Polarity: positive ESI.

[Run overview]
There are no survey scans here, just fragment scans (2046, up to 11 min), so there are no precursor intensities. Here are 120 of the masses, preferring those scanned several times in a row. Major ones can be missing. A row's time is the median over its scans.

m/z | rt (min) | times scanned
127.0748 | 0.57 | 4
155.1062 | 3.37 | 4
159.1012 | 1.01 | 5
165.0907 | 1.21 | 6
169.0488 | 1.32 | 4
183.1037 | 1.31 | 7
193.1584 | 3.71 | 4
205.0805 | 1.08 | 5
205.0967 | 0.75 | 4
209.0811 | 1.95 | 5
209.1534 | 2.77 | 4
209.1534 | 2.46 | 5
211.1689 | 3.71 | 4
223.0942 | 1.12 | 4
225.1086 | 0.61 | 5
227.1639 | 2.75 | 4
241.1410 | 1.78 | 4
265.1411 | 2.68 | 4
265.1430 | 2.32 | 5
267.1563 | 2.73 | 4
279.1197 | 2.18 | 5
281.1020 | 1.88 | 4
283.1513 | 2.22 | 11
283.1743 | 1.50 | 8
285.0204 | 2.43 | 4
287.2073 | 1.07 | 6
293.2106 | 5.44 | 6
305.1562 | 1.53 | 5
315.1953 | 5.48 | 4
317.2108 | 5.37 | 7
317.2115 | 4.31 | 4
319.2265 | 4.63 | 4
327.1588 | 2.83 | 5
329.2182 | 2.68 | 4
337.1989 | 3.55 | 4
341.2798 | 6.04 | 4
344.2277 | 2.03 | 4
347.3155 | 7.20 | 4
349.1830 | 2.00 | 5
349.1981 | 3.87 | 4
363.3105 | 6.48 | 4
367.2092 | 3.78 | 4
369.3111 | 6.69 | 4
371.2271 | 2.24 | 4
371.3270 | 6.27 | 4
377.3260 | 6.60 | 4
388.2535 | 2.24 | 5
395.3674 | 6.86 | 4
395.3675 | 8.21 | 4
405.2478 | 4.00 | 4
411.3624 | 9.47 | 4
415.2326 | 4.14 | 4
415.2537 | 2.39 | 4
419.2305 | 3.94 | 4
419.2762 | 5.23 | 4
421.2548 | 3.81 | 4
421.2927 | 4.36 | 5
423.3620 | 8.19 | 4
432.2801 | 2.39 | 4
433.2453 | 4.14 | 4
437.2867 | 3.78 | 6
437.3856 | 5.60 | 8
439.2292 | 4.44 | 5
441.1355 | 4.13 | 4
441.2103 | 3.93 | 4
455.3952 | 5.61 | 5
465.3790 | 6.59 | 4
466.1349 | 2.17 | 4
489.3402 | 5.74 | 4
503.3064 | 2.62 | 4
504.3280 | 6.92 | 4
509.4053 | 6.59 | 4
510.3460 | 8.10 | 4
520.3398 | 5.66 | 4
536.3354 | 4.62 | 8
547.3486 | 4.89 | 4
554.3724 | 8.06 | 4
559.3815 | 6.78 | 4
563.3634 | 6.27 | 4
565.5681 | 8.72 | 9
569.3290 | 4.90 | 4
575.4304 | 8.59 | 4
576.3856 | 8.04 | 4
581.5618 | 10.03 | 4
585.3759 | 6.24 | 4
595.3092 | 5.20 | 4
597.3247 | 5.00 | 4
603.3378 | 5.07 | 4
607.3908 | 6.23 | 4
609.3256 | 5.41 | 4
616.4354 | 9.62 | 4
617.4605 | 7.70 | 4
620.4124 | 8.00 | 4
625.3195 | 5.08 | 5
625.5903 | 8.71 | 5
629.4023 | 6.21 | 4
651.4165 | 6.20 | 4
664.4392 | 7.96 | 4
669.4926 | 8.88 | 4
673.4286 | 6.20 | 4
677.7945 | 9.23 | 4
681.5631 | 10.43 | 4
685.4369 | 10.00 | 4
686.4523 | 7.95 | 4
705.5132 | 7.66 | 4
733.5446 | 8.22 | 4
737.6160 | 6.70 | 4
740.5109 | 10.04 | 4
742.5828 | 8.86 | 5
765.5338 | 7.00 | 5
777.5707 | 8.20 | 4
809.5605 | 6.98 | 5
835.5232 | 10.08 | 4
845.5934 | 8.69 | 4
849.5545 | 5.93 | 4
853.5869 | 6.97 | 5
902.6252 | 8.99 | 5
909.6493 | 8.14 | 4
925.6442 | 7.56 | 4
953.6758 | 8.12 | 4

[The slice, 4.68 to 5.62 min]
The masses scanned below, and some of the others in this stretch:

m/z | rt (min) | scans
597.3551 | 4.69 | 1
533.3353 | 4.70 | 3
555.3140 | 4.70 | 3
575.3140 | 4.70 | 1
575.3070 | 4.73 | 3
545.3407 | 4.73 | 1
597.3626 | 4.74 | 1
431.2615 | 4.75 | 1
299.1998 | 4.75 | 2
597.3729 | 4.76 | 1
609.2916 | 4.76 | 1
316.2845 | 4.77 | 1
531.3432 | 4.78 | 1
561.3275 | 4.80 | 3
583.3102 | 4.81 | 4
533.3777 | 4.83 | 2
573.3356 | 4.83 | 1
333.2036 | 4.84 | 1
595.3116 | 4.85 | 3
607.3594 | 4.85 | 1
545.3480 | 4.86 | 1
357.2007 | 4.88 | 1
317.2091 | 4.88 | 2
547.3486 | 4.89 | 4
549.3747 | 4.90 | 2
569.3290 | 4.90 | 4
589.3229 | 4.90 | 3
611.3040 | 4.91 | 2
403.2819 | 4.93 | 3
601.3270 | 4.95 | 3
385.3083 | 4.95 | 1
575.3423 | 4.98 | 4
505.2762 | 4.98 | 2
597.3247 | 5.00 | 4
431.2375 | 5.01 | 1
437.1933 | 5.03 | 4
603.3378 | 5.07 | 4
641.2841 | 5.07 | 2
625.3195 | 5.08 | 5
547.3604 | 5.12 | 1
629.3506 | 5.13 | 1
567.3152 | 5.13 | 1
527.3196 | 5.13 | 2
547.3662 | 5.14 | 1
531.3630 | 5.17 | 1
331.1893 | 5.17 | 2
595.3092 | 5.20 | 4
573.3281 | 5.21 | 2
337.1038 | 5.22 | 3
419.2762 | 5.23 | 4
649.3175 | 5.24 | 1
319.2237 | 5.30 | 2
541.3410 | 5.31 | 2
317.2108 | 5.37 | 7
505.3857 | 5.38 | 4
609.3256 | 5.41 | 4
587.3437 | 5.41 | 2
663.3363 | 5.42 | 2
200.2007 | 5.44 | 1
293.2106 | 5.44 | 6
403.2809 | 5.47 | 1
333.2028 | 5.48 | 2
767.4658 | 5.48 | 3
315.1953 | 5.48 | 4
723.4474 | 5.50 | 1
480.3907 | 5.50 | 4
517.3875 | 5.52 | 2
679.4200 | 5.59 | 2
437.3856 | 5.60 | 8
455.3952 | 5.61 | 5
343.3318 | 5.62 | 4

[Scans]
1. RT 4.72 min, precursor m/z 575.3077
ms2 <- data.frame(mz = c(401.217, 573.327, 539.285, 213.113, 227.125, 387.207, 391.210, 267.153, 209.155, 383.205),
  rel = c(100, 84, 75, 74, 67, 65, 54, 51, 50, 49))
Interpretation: Ion formula probably C28H47O12+. This scan alone may not settle the call. Much of the strong signal is not assigned to this ion.

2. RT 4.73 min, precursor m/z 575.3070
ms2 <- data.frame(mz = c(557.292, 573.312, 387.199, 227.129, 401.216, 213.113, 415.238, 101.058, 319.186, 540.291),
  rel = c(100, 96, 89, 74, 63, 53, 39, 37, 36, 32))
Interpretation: Ion formula probably C28H47O12+. This scan alone may not settle the call.

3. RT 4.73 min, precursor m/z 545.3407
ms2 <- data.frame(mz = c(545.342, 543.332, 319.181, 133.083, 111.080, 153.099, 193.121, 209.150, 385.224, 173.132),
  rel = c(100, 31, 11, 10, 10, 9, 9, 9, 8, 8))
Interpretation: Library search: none. Formula: undetermined. Small ions: 173.132 C13H17+, 111.080 C7H11O+.

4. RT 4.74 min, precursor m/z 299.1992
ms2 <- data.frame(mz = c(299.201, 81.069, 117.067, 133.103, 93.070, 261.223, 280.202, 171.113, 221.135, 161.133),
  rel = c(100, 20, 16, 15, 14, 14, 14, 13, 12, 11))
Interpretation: Ion formula probably C20H27O2+. This scan alone may not settle the call.

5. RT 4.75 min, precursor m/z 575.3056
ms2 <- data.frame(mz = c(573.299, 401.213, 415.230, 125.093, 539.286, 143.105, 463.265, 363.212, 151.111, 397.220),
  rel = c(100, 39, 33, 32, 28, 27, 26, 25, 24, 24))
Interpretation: Ion formula probably C28H47O12+. This scan alone may not settle the call.

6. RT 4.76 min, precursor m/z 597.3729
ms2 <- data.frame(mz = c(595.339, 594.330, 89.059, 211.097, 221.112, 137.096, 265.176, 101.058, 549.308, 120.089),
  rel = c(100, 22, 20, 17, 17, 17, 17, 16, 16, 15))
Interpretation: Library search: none. Formula: undetermined. Small ions: 137.096 C9H13O+, 89.059 C4H9O2+. Possible markers: 89.059 (polyethylene glycol unit).

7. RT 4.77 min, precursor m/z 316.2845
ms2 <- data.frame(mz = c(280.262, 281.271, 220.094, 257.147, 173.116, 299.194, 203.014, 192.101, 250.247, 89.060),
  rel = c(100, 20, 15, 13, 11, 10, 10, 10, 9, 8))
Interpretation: Ion formula C18H38NO3+; adduct and structure open. Confidence 0.98.
Peak assignments:
- m/z 280.262 C18H34NO+ (2 H2O lost)
- m/z 173.116 C9H17O3+

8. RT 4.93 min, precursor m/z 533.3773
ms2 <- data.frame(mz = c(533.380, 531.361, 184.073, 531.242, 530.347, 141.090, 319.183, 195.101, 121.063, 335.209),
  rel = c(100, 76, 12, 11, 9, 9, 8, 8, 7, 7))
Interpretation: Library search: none. Formula: undetermined.

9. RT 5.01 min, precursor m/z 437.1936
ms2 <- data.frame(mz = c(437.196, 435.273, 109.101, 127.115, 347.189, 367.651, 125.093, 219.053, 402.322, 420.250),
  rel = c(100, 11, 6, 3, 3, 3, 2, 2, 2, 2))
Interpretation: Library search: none. Formula: undetermined. Small ions: 109.101 C8H13+.

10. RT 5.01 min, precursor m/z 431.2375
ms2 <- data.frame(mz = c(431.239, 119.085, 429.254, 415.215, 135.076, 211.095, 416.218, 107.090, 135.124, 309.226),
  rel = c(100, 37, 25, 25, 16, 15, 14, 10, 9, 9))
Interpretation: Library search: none. Formula: undetermined. Small ions: 119.085 C9H11+.

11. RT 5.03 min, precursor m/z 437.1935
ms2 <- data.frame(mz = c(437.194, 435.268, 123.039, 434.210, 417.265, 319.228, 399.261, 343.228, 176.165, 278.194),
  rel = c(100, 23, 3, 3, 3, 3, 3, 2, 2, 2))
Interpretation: Ion formula probably C24H30NaO6+. This scan alone may not settle the call.

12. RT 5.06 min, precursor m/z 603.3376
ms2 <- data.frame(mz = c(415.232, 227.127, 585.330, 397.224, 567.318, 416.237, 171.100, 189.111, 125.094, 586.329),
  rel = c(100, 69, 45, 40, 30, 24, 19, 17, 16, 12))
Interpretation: Ion formula probably C30H51O12+.
Peak assignments:
- m/z 567.318 C30H47O10+ (2 H2O lost)
- m/z 415.232 C21H35O8+
- m/z 227.127 C12H19O4+
- m/z 189.111 C9H17O4+

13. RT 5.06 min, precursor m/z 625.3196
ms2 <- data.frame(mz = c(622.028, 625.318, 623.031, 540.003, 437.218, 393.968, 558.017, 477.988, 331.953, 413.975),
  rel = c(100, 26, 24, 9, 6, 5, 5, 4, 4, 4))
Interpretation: Ion formula probably C30H50NaO12+. This ion alone may not settle the call. Much of the strong signal is not assigned to this ion.

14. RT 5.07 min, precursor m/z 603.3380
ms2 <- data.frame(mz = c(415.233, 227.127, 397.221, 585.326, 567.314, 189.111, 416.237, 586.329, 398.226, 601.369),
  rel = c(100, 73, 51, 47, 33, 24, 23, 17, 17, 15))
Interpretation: Ion formula probably C30H51O12+.
Peak assignments:
- m/z 585.326 C30H49O11+ (H2O lost)
- m/z 567.314 C30H47O10+ (2 H2O lost)
- m/z 415.233 C21H35O8+
- m/z 397.221 C21H33O7+
- m/z 227.127 C12H19O4+
- m/z 189.111 C9H17O4+

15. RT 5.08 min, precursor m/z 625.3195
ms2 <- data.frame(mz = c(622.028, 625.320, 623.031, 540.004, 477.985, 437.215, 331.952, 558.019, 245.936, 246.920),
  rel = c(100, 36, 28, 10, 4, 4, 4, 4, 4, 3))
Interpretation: Ion formula probably C30H50NaO12+. This ion alone may not settle the call. Much of the strong signal is not assigned to this ion.

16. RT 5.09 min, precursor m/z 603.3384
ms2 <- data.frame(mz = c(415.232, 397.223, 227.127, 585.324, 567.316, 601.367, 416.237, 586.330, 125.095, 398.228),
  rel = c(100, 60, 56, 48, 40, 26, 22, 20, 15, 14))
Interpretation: Ion formula probably C30H51O12+.
Peak assignments:
- m/z 585.324 C30H49O11+ (H2O lost)
- m/z 567.316 C30H47O10+ (2 H2O lost)
- m/z 415.232 C21H35O8+
- m/z 397.223 C21H33O7+
- m/z 227.127 C12H19O4+
- m/z 125.095 C8H13O+

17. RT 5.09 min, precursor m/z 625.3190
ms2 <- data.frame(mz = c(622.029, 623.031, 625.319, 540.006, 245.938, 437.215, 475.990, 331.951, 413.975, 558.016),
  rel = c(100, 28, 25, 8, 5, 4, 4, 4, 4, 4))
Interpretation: Ion formula probably C30H50NaO12+. This ion alone may not settle the call. Much of the strong signal is not assigned to this ion.

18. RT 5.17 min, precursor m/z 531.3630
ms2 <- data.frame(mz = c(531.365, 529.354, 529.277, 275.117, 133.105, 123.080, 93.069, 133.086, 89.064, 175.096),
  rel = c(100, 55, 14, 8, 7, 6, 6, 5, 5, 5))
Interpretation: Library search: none. Formula: undetermined. Small ions: 133.086 C6H13O3+, 123.080 C8H11O+.

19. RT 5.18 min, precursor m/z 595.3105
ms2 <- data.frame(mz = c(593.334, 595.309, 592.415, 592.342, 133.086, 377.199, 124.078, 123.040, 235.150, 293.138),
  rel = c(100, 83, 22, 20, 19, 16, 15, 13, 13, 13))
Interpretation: Ion formula probably C30H44N4NaO7+. This ion alone may not settle the call.

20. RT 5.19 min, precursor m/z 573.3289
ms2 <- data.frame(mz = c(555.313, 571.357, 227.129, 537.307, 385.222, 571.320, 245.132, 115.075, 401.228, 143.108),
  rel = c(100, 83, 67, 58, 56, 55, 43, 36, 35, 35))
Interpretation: Ion formula probably C30H45N4O7+. This scan alone may not settle the call. Confidence 0.74.
Peak assignments:
- m/z 537.307 C30H41N4O5+ (2 H2O lost)
- m/z 401.228 C19H33N2O7+
- m/z 245.132 C19H17+
- m/z 227.129 C13H15N4+
- m/z 115.075 C6H11O2+

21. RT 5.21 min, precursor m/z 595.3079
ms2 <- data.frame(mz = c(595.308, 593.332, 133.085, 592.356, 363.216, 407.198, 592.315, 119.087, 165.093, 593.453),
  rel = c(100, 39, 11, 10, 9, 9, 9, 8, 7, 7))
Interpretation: Ion formula probably C30H44N4NaO7+. This ion alone may not settle the call.

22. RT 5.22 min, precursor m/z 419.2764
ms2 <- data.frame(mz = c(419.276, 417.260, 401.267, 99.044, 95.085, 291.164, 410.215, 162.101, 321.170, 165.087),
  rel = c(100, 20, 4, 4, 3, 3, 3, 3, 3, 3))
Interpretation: Ion formula probably C23H40NaO5+.

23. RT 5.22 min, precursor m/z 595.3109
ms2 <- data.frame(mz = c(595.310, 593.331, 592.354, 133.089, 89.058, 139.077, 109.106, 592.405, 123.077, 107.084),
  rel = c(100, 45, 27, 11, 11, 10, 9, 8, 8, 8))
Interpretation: Ion formula probably C30H44N4NaO7+. This ion alone may not settle the call.

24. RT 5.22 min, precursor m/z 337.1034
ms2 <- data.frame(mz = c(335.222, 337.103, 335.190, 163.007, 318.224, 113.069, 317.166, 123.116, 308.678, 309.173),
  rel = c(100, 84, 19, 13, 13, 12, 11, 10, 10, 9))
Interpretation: Ion formula probably C18H18NaO5+. This scan alone may not settle the call.

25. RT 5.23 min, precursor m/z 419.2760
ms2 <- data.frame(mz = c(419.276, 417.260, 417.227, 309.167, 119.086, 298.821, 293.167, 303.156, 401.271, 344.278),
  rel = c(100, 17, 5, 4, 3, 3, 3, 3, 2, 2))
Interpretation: Ion formula probably C23H40NaO5+.

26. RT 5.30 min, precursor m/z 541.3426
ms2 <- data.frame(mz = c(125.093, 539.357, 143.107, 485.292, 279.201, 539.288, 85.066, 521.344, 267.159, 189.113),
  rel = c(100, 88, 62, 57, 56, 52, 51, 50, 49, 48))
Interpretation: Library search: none. Formula: undetermined. Small ions: 143.107 C8H15O2+.

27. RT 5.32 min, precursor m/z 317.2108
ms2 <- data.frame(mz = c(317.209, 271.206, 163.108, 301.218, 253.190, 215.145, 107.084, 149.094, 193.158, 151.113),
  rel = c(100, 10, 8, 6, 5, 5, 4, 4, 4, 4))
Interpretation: Ion formula C20H29O3+; adduct and structure open.

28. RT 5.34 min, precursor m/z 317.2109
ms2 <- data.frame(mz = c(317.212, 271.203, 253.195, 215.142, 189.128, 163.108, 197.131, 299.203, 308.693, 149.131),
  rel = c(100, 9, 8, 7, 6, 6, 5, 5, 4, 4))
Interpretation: C20H29O3+; most likely C20H28O3 as [M+H]+. No structure assigned.

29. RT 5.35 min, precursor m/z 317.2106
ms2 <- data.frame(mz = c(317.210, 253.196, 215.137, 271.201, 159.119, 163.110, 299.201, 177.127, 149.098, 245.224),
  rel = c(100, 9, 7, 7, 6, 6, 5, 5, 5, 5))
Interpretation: Ion formula C20H29O3+; adduct and structure open.

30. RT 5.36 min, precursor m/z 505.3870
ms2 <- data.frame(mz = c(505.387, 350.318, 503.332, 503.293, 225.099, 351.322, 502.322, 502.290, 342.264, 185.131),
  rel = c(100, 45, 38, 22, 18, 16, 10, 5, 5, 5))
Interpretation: Ion formula probably C31H53O5+. This scan alone may not settle the call.

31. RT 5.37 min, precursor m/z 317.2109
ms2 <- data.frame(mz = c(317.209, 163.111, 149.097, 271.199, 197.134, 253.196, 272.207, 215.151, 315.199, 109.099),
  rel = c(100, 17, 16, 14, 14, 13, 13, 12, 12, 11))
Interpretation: Ion formula C20H29O3+; adduct and structure open.

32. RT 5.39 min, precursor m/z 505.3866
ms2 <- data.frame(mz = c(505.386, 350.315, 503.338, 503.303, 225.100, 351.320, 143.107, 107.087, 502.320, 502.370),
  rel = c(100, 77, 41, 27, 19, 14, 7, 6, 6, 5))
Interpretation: Ion formula probably C31H53O5+. This scan alone may not settle the call.

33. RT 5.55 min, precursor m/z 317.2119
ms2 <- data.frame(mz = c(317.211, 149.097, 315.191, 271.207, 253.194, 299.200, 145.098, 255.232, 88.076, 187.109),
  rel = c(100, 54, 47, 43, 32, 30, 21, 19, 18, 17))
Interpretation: Ion formula probably C20H29O3+.

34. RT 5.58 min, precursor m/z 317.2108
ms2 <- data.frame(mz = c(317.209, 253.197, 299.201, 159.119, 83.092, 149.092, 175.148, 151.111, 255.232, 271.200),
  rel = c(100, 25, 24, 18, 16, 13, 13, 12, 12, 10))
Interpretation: Ion formula C20H29O3+; adduct and structure open.

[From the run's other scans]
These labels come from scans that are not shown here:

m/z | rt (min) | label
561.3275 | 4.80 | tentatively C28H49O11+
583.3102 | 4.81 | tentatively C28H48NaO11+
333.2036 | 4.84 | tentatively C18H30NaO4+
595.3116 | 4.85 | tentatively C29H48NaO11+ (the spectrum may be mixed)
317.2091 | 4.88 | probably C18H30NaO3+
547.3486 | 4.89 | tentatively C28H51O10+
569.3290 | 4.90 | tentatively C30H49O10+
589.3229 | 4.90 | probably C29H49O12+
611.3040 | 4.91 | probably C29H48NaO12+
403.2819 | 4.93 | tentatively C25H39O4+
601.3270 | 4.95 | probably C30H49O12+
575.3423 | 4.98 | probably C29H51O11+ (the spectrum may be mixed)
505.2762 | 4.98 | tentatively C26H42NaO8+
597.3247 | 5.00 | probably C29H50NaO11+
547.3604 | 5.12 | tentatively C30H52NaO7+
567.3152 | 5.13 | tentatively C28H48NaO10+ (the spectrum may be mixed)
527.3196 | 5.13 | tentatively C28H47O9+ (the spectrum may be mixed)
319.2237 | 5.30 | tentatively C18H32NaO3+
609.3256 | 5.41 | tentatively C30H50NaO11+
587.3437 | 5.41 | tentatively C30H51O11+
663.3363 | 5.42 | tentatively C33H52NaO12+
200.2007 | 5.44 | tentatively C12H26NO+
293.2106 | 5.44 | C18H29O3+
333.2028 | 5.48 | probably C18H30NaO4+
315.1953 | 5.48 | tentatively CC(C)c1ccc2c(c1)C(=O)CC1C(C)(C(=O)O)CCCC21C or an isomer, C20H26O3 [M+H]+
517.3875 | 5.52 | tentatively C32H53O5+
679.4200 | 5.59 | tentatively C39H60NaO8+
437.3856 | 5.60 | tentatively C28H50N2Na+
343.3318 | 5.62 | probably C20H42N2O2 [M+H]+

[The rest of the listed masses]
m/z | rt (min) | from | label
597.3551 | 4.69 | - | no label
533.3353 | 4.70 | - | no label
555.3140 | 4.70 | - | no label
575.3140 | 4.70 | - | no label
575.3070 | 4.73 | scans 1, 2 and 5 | tentatively C28H47O12+ (the spectrum may be mixed)
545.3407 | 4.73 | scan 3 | no label
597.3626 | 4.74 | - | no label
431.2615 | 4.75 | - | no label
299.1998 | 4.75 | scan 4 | tentatively C20H27O2+
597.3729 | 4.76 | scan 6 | no label
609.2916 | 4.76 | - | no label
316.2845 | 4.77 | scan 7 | C18H38NO3+
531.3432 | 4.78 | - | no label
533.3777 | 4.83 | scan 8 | no label
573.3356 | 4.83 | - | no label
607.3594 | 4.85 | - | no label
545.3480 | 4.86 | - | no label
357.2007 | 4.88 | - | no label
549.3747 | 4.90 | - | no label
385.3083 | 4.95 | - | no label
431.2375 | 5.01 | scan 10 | no label
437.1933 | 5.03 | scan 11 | tentatively C24H30NaO6+
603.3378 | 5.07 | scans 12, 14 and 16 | tentatively C30H51O12+
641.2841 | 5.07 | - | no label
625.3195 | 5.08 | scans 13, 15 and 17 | tentatively C30H50NaO12+ (the spectrum may be mixed)
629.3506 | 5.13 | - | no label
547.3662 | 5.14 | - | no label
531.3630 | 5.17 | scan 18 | no label
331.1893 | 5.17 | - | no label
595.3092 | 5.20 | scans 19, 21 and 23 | tentatively C30H44N4NaO7+
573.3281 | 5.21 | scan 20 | tentatively C30H45N4O7+
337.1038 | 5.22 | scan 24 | tentatively C18H18NaO5+
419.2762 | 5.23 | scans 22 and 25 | tentatively C23H40NaO5+
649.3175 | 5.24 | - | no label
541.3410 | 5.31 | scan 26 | no label
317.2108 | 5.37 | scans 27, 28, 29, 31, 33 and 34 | probably C20H28O3 [M+H]+
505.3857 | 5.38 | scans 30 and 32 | tentatively C31H53O5+
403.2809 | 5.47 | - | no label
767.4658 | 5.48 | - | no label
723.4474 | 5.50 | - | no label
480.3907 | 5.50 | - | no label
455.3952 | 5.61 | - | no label